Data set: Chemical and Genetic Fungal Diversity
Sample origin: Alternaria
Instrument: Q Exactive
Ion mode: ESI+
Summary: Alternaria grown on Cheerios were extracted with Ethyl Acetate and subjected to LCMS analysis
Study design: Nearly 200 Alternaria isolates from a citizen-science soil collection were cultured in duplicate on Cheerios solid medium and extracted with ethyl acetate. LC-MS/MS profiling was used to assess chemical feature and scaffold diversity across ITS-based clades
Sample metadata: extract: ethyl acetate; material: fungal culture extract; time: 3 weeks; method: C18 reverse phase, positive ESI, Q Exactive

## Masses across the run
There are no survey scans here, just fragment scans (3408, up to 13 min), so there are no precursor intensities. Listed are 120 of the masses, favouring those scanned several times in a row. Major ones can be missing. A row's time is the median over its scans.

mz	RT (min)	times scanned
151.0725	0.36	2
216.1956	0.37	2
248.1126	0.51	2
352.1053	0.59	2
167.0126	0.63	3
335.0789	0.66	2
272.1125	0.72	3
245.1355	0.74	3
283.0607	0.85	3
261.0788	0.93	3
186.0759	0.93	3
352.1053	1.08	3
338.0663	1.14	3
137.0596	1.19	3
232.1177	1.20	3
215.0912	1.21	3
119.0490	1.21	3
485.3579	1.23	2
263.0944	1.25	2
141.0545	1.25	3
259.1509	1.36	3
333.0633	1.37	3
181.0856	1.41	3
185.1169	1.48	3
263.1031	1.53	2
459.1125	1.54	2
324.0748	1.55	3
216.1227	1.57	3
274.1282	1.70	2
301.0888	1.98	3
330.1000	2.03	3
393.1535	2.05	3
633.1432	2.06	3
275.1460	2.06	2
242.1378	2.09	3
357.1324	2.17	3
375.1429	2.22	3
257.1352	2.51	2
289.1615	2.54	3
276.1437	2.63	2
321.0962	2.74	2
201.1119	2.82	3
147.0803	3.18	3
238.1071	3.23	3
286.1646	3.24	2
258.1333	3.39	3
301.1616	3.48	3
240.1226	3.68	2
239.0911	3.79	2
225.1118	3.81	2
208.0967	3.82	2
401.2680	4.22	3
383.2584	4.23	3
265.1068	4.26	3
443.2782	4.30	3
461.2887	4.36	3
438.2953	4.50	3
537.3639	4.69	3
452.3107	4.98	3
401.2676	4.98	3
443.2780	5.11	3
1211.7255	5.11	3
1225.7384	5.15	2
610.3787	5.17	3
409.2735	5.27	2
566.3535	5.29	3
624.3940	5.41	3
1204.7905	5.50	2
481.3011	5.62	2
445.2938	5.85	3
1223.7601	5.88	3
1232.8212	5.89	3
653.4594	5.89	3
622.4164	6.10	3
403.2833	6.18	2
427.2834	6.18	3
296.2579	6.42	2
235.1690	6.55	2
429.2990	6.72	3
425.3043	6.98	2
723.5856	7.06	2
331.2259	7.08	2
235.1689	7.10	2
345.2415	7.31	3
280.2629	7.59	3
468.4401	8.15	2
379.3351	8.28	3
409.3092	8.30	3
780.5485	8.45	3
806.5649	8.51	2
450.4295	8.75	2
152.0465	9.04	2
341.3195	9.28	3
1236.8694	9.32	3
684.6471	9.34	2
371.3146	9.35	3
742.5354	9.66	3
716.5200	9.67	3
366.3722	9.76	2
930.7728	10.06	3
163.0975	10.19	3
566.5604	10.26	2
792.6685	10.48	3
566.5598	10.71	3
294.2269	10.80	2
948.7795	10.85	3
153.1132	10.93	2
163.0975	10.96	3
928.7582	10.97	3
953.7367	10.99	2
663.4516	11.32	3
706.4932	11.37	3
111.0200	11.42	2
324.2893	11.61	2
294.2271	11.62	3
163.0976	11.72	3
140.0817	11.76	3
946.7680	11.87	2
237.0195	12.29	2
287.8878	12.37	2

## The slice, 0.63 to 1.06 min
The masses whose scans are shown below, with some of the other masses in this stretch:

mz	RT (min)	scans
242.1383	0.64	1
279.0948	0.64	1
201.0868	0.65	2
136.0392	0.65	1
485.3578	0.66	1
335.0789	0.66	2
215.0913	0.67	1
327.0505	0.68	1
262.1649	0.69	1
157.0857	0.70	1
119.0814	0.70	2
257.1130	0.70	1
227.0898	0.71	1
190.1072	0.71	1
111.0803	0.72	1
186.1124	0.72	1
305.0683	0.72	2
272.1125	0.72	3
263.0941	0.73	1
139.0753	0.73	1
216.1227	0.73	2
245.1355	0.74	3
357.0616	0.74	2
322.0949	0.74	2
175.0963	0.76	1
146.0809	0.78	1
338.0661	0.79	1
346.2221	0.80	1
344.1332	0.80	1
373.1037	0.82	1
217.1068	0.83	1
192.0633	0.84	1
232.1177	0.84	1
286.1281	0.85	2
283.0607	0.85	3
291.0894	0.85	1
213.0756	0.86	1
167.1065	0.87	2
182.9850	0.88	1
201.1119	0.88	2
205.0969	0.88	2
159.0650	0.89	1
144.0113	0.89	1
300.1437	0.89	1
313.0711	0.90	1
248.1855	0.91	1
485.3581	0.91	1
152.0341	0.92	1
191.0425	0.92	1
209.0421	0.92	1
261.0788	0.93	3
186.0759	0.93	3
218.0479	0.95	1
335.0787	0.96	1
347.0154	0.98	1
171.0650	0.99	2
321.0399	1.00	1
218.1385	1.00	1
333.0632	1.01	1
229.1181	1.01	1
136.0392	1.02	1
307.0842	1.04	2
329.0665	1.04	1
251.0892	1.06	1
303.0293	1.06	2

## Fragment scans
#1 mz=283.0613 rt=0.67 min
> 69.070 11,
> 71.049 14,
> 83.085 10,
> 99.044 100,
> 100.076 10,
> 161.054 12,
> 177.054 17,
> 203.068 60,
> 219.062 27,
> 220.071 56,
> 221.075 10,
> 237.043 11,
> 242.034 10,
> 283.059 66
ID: Fragments with one fitting formula: 100.076 C5H10NO+, 99.044 C5H7O2+, 83.085 C6H11+, 71.049 C4H7O+, 69.070 C5H9+.

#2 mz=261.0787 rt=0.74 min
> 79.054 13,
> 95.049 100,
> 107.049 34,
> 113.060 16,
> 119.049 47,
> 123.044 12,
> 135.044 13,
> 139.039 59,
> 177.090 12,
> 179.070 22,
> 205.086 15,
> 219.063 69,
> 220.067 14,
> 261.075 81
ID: Fragments with one fitting formula: 139.039 C7H7O3+, 123.044 C7H7O2+, 113.060 C6H9O2+, 107.049 C7H7O+, 95.049 C6H7O+, 79.054 C6H7+.

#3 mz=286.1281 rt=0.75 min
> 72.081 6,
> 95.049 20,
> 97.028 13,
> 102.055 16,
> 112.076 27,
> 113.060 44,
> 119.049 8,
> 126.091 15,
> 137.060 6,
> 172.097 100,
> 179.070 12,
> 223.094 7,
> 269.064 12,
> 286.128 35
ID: Likely formula C13H19NO6 ([M+H]+, ion C13H20NO6+). Likely class: Carboxylic acids and derivatives. This scan alone may not settle the call.
Peak assignments:
  286.128: C13H20NO6+ (precursor)
  179.070: C10H11O3+
  172.097: C8H14NO3+
  137.060: C8H9O2+
  126.091: C7H12NO+
  119.049: C8H7O+
  113.060: C6H9O2+
  112.076: C6H10NO+
  102.055: C4H8NO2+
  97.028: C5H5O2+
  95.049: C6H7O+
  72.081: C4H10N+

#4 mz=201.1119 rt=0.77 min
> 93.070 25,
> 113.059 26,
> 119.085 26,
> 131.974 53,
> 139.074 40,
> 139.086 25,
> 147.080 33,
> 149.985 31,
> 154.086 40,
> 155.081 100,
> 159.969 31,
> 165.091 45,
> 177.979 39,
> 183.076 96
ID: Likely formula C10H16O4 ([M+H]+, ion C10H17O4+). Some main peaks are unassigned, so the spectrum may be mixed.

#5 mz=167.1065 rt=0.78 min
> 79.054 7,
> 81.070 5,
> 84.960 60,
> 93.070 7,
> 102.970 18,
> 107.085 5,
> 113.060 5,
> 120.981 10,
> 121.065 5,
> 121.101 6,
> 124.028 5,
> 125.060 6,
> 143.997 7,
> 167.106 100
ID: Likely formula C10H14O2 ([M+H]+, ion C10H15O2+).

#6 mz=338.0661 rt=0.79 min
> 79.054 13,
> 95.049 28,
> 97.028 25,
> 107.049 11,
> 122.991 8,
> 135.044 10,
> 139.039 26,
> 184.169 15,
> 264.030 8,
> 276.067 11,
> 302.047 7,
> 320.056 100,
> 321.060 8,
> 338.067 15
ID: Likely formula C12H14Cl2N2O4 ([M+NH4]+, ion C12H18Cl2N3O4+). This scan alone may not settle the call.
Peak assignments:
  338.067: C12H18Cl2N3O4+ (precursor)
  320.056: C12H16Cl2N3O3+
  276.067: C11H16Cl2N3O+
  264.030: C9H12Cl2N3O2+
  139.039: C7H7O3+
  135.044: C8H7O2+
  107.049: C7H7O+
  97.028: C5H5O2+
  95.049: C6H7O+
  79.054: C6H7+
Possible structures for C12H14Cl2N2O4 [M+NH4]+ (probability):
  NC(=O)c1ccc(C(O)C(CO)NC(=O)C(Cl)Cl)cc1 0.13
  O=CNc1ccc(C(O)C(CO)NC(=O)C(Cl)Cl)cc1 (in silico) 0.09
  none of these 0.78

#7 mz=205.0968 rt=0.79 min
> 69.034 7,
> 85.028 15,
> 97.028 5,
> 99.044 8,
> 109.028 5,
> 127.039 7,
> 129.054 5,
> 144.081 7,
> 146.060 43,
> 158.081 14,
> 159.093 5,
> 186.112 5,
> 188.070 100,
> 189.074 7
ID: Likely formula C11H12N2O2 ([M+H]+, ion C11H13N2O2+).
Peak assignments:
  188.070: C11H10NO2+
  146.060: C9H8NO+
  144.081: C10H10N+
  109.028: C6H5O2+
  99.044: C5H7O2+
  97.028: C5H5O2+
  85.028: C4H5O2+
  69.034: C4H5O+
Possible structures for C11H12N2O2 [M+H]+ (probability):
  Tryptophan, NC(Cc1c[nH]c2ccccc12)C(=O)O 0.35
  2-(1H-indol-3-ylmethylamino)acetic acid, O=C(O)CNCc1c[nH]c2ccccc12 0.12
  none of these 0.53

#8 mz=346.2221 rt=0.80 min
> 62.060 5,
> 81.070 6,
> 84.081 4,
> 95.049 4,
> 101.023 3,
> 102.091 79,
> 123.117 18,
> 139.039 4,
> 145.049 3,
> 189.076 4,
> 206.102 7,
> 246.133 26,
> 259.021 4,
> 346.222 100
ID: Likely formula C17H31NO6 ([M+H]+, ion C17H32NO6+).
Peak assignments:
  346.222: C17H32NO6+ (precursor)
  246.133: C11H20NO5+
  206.102: C8H16NO5+
  189.076: C8H13O5+
  139.039: C7H7O3+
  123.117: C9H15+
  102.091: C5H12NO+
  101.023: C4H5O3+
  95.049: C6H7O+
  84.081: C5H10N+
  81.070: C6H9+
  62.060: C2H8NO+
Possible structures for C17H31NO6 [M+H]+ (probability):
  CC1(C)CC(O)CC(C)(C)N1CCOC(=O)CCC(=O)OCCO (in silico) 0.16
  COC(=O)CC(OCCN1C(C)(C)CC(O)CC1(C)C)C(=O)OC 0.03
  none of these 0.81

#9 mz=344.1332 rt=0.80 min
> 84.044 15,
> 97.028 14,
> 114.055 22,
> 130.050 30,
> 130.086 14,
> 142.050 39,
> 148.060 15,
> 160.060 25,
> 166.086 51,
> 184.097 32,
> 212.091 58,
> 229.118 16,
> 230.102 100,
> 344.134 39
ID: Ion formula C15H22NO8+; adduct and structure open.
Peak assignments:
  344.134: C15H22NO8+ (precursor)
  230.102: C10H16NO5+
  212.091: C10H14NO4+
  184.097: C9H14NO3+
  166.086: C9H12NO2+
  160.060: C6H10NO4+
  148.060: C5H10NO4+
  142.050: C6H8NO3+
  130.086: C6H12NO2+
  130.050: C5H8NO3+
  114.055: C5H8NO2+
  97.028: C5H5O2+
  84.044: C4H6NO+

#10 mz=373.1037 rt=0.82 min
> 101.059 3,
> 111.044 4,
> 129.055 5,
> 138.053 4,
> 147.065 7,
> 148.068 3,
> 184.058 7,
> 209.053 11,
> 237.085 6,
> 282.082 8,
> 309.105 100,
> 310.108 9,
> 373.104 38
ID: Fragments with one fitting formula: 147.065 C6H11O4+, 129.055 C6H9O3+. Ranked ion formulas (unconfirmed): C13H22N2NaO7S+ 0.09.

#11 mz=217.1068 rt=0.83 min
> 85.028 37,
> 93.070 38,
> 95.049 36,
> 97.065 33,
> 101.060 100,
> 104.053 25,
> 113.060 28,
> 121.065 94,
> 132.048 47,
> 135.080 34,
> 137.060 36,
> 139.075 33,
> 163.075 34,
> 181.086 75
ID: Ion formula C10H17O5+; adduct and structure open.
Peak assignments:
  181.086: C10H13O3+
  163.075: C10H11O2+
  139.075: C8H11O2+
  137.060: C8H9O2+
  135.080: C9H11O+
  121.065: C8H9O+
  113.060: C6H9O2+
  101.060: C5H9O2+
  97.065: C6H9O+
  95.049: C6H7O+
  93.070: C7H9+
  85.028: C4H5O2+

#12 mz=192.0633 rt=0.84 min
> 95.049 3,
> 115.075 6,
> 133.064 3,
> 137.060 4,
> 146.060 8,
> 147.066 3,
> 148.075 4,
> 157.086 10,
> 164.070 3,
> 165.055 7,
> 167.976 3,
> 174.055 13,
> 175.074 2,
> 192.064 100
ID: Best ion formula, uncertain: C8H11NNaO3+. Another ion of the same compound would help confirm this.

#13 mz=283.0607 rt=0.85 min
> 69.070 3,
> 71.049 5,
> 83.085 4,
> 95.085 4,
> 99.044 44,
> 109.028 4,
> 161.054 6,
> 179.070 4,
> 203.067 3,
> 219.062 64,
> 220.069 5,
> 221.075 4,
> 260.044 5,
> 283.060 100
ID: Best ion formula, uncertain: C11H16NaO5S+.
Peak assignments:
  283.060: C11H16NaO5S+ (precursor)
  219.062: C10H12NaO4+
  203.067: C10H12NaO3+
  179.070: C10H11O3+
  109.028: C6H5O2+
  99.044: C5H7O2+
  95.085: C7H11+
  83.085: C6H11+
  71.049: C4H7O+
  69.070: C5H9+

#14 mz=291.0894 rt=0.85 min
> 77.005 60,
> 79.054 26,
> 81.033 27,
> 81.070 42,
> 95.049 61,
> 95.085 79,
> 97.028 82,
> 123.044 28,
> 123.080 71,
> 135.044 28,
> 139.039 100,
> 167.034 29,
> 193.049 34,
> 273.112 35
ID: Likely formula C12H18O6S ([M+H]+, ion C12H19O6S+).
Peak assignments:
  193.049: C10H9O4+
  167.034: C8H7O4+
  139.039: C7H7O3+
  135.044: C8H7O2+
  123.080: C8H11O+
  123.044: C7H7O2+
  97.028: C5H5O2+
  95.085: C7H11+
  95.049: C6H7O+
  81.070: C6H9+
  81.033: C5H5O+
  79.054: C6H7+
  77.005: C2H5OS+

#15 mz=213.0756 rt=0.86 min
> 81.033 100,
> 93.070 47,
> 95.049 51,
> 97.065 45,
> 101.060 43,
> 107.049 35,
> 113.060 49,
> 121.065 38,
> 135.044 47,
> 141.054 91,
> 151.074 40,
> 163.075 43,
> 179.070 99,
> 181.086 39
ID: Ion formula C10H13O5+; adduct and structure open.
Peak assignments:
  141.054: C7H9O3+
  135.044: C8H7O2+
  121.065: C8H9O+
  113.060: C6H9O2+
  107.049: C7H7O+
  101.060: C5H9O2+
  97.065: C6H9O+
  95.049: C6H7O+
  93.070: C7H9+
  81.033: C5H5O+

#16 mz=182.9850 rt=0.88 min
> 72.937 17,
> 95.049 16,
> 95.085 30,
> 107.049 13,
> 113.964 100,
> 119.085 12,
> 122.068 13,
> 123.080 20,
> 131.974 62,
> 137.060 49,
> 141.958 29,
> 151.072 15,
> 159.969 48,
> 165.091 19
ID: Likely iron adduct ion: FeC5H7N2O2+. This scan alone may not settle the call.

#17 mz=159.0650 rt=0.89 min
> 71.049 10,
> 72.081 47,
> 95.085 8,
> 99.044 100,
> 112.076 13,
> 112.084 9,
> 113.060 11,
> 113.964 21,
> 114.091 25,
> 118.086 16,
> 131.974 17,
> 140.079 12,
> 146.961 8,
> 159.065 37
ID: Likely formula C7H10O4 ([M+H]+, ion C7H11O4+).

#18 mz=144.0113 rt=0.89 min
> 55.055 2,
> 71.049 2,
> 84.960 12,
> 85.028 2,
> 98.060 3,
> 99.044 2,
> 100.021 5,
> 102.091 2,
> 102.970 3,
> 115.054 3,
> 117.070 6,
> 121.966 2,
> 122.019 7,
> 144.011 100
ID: Precursor loses CO2 to 100.021. Fragments with one fitting formula: 85.028 C4H5O2+.

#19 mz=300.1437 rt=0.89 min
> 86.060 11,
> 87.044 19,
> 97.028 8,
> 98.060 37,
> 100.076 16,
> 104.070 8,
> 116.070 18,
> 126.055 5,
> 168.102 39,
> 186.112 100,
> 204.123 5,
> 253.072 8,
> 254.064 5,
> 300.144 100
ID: Ion formula C14H22NO6+; adduct and structure open.
Peak assignments:
  300.144: C14H22NO6+ (precursor)
  204.123: C9H18NO4+
  186.112: C9H16NO3+
  168.102: C9H14NO2+
  126.055: C6H8NO2+
  116.070: C5H10NO2+
  104.070: C4H10NO2+
  100.076: C5H10NO+
  98.060: C5H8NO+
  97.028: C5H5O2+
  87.044: C4H7O2+
  86.060: C4H8NO+

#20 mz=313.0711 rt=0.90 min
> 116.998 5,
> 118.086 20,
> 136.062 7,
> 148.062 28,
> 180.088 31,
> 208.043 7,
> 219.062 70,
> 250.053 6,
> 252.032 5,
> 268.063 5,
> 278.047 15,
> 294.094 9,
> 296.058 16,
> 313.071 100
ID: Appears at about the same time as scan 14, and the two masses fit one molecule, C12H18O6S, as [M+H]+ there and [M+Na]+ here. So this ion is probably C12H18NaO6S+.

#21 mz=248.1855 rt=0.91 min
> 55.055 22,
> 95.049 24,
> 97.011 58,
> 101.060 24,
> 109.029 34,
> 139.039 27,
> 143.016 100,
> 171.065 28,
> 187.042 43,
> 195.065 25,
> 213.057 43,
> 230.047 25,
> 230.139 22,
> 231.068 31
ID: Best ion formula, uncertain: C12H26NO4+. This scan alone may not settle the call. Some main peaks are unassigned, so the spectrum may be mixed.

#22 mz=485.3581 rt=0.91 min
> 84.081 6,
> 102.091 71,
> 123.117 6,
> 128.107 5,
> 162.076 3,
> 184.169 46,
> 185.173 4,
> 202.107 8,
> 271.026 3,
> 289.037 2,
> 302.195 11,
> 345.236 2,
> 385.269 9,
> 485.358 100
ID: Likely formula C26H48N2O6 ([M+H]+, ion C26H49N2O6+). Likely class: Piperidines.
Peak assignments:
  485.358: C26H49N2O6+ (precursor)
  385.269: C20H37N2O5+
  302.195: C15H28NO5+
  202.107: C9H16NO4+
  184.169: C11H22NO+
  128.107: C7H14NO+
  123.117: C9H15+
  102.091: C5H12NO+
  84.081: C5H10N+
Possible structures for C26H48N2O6 [M+H]+ (probability):
  CC1(C)CC(OC(=O)CCC(=O)OC2CC(C)(C)N(CCO)C(C)(C)C2)CC(C)(C)N1CCO 0.49
  CCON1C(C)(C)CC(OC(=O)CCC(=O)OC2CC(C)(C)N(OCC)C(C)(C)C2)CC1(C)C 0.05
  none of these 0.46

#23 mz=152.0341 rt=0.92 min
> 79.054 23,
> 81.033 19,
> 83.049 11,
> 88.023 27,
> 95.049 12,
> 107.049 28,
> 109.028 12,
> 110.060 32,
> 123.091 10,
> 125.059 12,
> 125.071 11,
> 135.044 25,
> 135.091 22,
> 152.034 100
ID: Precursor loses HNCO to 109.028. Fragments with one fitting formula: 109.028 C6H5O2+, 81.033 C5H5O+.

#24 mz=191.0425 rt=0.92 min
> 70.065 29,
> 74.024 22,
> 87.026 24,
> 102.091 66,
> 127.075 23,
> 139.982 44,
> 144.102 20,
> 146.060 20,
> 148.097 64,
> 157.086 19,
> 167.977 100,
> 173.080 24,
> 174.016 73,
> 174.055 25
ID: Ion formula C7H8N2NaO3+; adduct and structure open. Another ion of the same compound would help confirm this.

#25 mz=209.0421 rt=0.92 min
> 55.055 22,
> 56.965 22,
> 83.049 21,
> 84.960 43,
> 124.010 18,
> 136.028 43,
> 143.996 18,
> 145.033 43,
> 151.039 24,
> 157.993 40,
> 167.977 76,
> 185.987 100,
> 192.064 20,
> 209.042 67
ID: Fragments with one fitting formula: 83.049 C5H7O+, 55.055 C4H7+.

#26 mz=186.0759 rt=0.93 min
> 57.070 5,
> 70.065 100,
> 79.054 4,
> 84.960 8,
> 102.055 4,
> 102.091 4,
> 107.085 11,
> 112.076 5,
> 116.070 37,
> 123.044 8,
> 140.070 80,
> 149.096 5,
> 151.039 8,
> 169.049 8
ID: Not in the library, but it fragments like N-acetylproline (CC(=O)N1CCCC1C(=O)O) offset by +27.9949 = +CO. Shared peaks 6, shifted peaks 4. That gives C8H11NO4 ([M+H]+). Treat the relationship as a lead only.
Peak assignments:
  140.070: C7H10NO2+
  123.044: C7H7O2+
  116.070: C5H10NO2+
  112.076: C6H10NO+
  102.091: C5H12NO+
  70.065: C4H8N+
  57.070: C4H9+

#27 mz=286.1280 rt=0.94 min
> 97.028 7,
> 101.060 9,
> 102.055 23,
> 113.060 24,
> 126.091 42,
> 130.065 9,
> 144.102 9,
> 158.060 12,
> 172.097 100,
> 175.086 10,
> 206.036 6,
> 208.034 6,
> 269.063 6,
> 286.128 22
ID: Likely formula C13H19NO6 ([M+H]+, ion C13H20NO6+). Likely class: Carboxylic acids and derivatives.
Peak assignments:
  286.128: C13H20NO6+ (precursor)
  172.097: C8H14NO3+
  158.060: C10H8NO+
  144.102: C7H14NO2+
  130.065: C9H8N+
  126.091: C7H12NO+
  113.060: C6H9O2+
  102.055: C4H8NO2+
  101.060: C5H9O2+
  97.028: C5H5O2+

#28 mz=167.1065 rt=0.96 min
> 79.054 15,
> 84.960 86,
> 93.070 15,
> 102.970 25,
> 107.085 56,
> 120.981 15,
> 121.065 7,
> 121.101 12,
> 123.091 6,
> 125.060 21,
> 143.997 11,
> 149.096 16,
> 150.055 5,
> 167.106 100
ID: Ion formula C10H15O2+; adduct and structure open.

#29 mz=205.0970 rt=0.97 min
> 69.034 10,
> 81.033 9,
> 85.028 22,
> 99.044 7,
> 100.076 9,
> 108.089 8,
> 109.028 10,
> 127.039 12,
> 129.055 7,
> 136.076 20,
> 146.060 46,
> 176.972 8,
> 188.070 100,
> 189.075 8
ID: [M+H]+ of C11H12N2O2, probably Tryptophan, NC(Cc1c[nH]c2ccccc12)C(=O)O.
Peak assignments:
  188.070: C11H10NO2+
  146.060: C9H8NO+
  136.076: C8H10NO+
  109.028: C6H5O2+
  100.076: C5H10NO+
  99.044: C5H7O2+
  85.028: C4H5O2+
  81.033: C5H5O+
  69.034: C4H5O+
Possible structures for C11H12N2O2 [M+H]+ (probability):
  Tryptophan, NC(Cc1c[nH]c2ccccc12)C(=O)O 0.78
  2-(1H-indol-3-ylmethylamino)acetic acid, O=C(O)CNCc1c[nH]c2ccccc12 0.16
  none of these 0.06

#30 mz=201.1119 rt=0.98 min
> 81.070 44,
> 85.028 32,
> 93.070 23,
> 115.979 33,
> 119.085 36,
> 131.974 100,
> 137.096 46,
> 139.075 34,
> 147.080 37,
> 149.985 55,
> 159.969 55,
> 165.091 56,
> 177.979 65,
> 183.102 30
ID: Likely formula C10H16O4 ([M+H]+, ion C10H17O4+).
Peak assignments:
  183.102: C10H15O3+
  165.091: C10H13O2+
  147.080: C10H11O+
  139.075: C8H11O2+
  137.096: C9H13O+
  119.085: C9H11+
  93.070: C7H9+
  85.028: C4H5O2+
  81.070: C6H9+

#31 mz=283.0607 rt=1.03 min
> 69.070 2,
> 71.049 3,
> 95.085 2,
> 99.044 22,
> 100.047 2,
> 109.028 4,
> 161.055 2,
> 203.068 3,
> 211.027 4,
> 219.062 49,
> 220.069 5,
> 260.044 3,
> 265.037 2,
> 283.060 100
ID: Best ion formula, uncertain: C11H16NaO5S+.
Peak assignments:
  283.060: C11H16NaO5S+ (precursor)
  219.062: C10H12NaO4+
  203.068: C10H12NaO3+
  109.028: C6H5O2+
  99.044: C5H7O2+
  95.085: C7H11+
  71.049: C4H7O+
  69.070: C5H9+

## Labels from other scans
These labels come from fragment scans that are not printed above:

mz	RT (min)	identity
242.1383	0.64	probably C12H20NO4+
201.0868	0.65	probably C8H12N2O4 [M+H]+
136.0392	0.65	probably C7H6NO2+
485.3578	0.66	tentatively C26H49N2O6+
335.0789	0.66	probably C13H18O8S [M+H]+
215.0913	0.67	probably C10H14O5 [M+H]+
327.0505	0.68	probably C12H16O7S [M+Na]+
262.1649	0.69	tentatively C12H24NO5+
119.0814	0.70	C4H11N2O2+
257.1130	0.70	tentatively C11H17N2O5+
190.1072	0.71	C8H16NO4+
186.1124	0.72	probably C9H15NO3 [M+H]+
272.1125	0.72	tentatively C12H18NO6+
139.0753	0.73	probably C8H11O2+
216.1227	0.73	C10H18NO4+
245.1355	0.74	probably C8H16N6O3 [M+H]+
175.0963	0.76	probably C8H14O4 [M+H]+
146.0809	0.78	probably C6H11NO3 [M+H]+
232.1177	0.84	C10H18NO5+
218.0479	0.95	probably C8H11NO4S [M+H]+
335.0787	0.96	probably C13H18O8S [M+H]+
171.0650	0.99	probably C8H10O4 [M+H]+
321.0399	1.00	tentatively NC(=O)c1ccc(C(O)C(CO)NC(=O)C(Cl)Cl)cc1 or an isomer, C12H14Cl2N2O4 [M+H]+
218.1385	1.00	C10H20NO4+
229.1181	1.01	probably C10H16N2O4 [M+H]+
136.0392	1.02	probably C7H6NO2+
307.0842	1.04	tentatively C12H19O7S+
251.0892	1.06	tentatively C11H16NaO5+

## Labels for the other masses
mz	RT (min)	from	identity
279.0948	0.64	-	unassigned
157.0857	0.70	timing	probably [M+H-H2O]+ of the molecule that gives 175.0963 (C8H14O4)
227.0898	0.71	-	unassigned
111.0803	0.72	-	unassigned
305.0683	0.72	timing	probably [M+H]+ of the molecule that gives 327.0505 (C12H16O7S)
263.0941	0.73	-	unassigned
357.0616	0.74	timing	probably [M+Na]+ of the molecule that gives 335.0789 (C13H18O8S)
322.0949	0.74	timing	probably [M+NH4]+ of the molecule that gives 327.0505 (C12H16O7S)
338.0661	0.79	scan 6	probably C12H14Cl2N2O4 [M+NH4]+
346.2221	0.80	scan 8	probably C17H31NO6 [M+H]+
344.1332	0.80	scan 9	C15H22NO8+
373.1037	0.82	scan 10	unassigned
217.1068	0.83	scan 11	C10H17O5+
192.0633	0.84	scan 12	tentatively C8H11NNaO3+
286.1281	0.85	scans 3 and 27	probably C13H19NO6 [M+H]+
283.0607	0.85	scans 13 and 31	tentatively C11H16NaO5S+
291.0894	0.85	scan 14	probably C12H18O6S [M+H]+
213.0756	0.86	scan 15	C10H13O5+
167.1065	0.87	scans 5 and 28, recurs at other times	probably C10H14O2 [M+H]+ (perhaps background, or a peak's tail)
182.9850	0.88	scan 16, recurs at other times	probably an iron adduct ion (perhaps background, or a peak's tail)
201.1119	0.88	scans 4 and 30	probably C10H16O4 [M+H]+ (the spectrum may be mixed)
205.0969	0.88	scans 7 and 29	likely Tryptophan, C11H12N2O2 [M+H]+
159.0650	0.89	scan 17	probably C7H10O4 [M+H]+
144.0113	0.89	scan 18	unassigned
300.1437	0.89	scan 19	C14H22NO6+
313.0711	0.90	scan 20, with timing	probably [M+Na]+ of the molecule that gives 291.0894 (C12H18O6S)
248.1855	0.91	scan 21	tentatively C12H26NO4+ (the spectrum may be mixed)
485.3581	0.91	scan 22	probably C26H48N2O6 [M+H]+
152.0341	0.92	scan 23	unassigned
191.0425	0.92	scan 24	probably C7H8N2NaO3+
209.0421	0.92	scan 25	unassigned
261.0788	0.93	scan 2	unassigned
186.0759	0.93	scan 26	probably C8H11NO4 [M+H]+
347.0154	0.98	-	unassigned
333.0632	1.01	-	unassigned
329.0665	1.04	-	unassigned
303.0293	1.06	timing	probably [M+H-H2O]+ of the molecule that gives 321.0399 (tentatively NC(=O)c1ccc(C(O)C(CO)NC(=O)C(Cl)Cl)cc1 or an isomer)

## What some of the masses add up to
- At 0.66 min, 2 masses probably come from one molecule, C13H18O8S: 335.0789 [M+H]+ and 357.0616 [M+Na]+.
- At 0.68 min, 3 masses probably come from one molecule, C12H16O7S: 327.0505 [M+Na]+, 305.0683 [M+H]+ and 322.0949 [M+NH4]+.
- At 0.76 min, 2 masses probably come from one molecule, C8H14O4: 175.0963 [M+H]+ and 157.0857 [M+H-H2O]+.
- At 0.85 min, 2 masses probably come from one molecule, C12H18O6S: 291.0894 [M+H]+ and 313.0711 [M+Na]+.
- At 1.00 min, 2 masses probably come from one molecule, tentatively NC(=O)c1ccc(C(O)C(CO)NC(=O)C(Cl)Cl)cc1 or an isomer (C12H14Cl2N2O4): 321.0399 [M+H]+ and 303.0293 [M+H-H2O]+.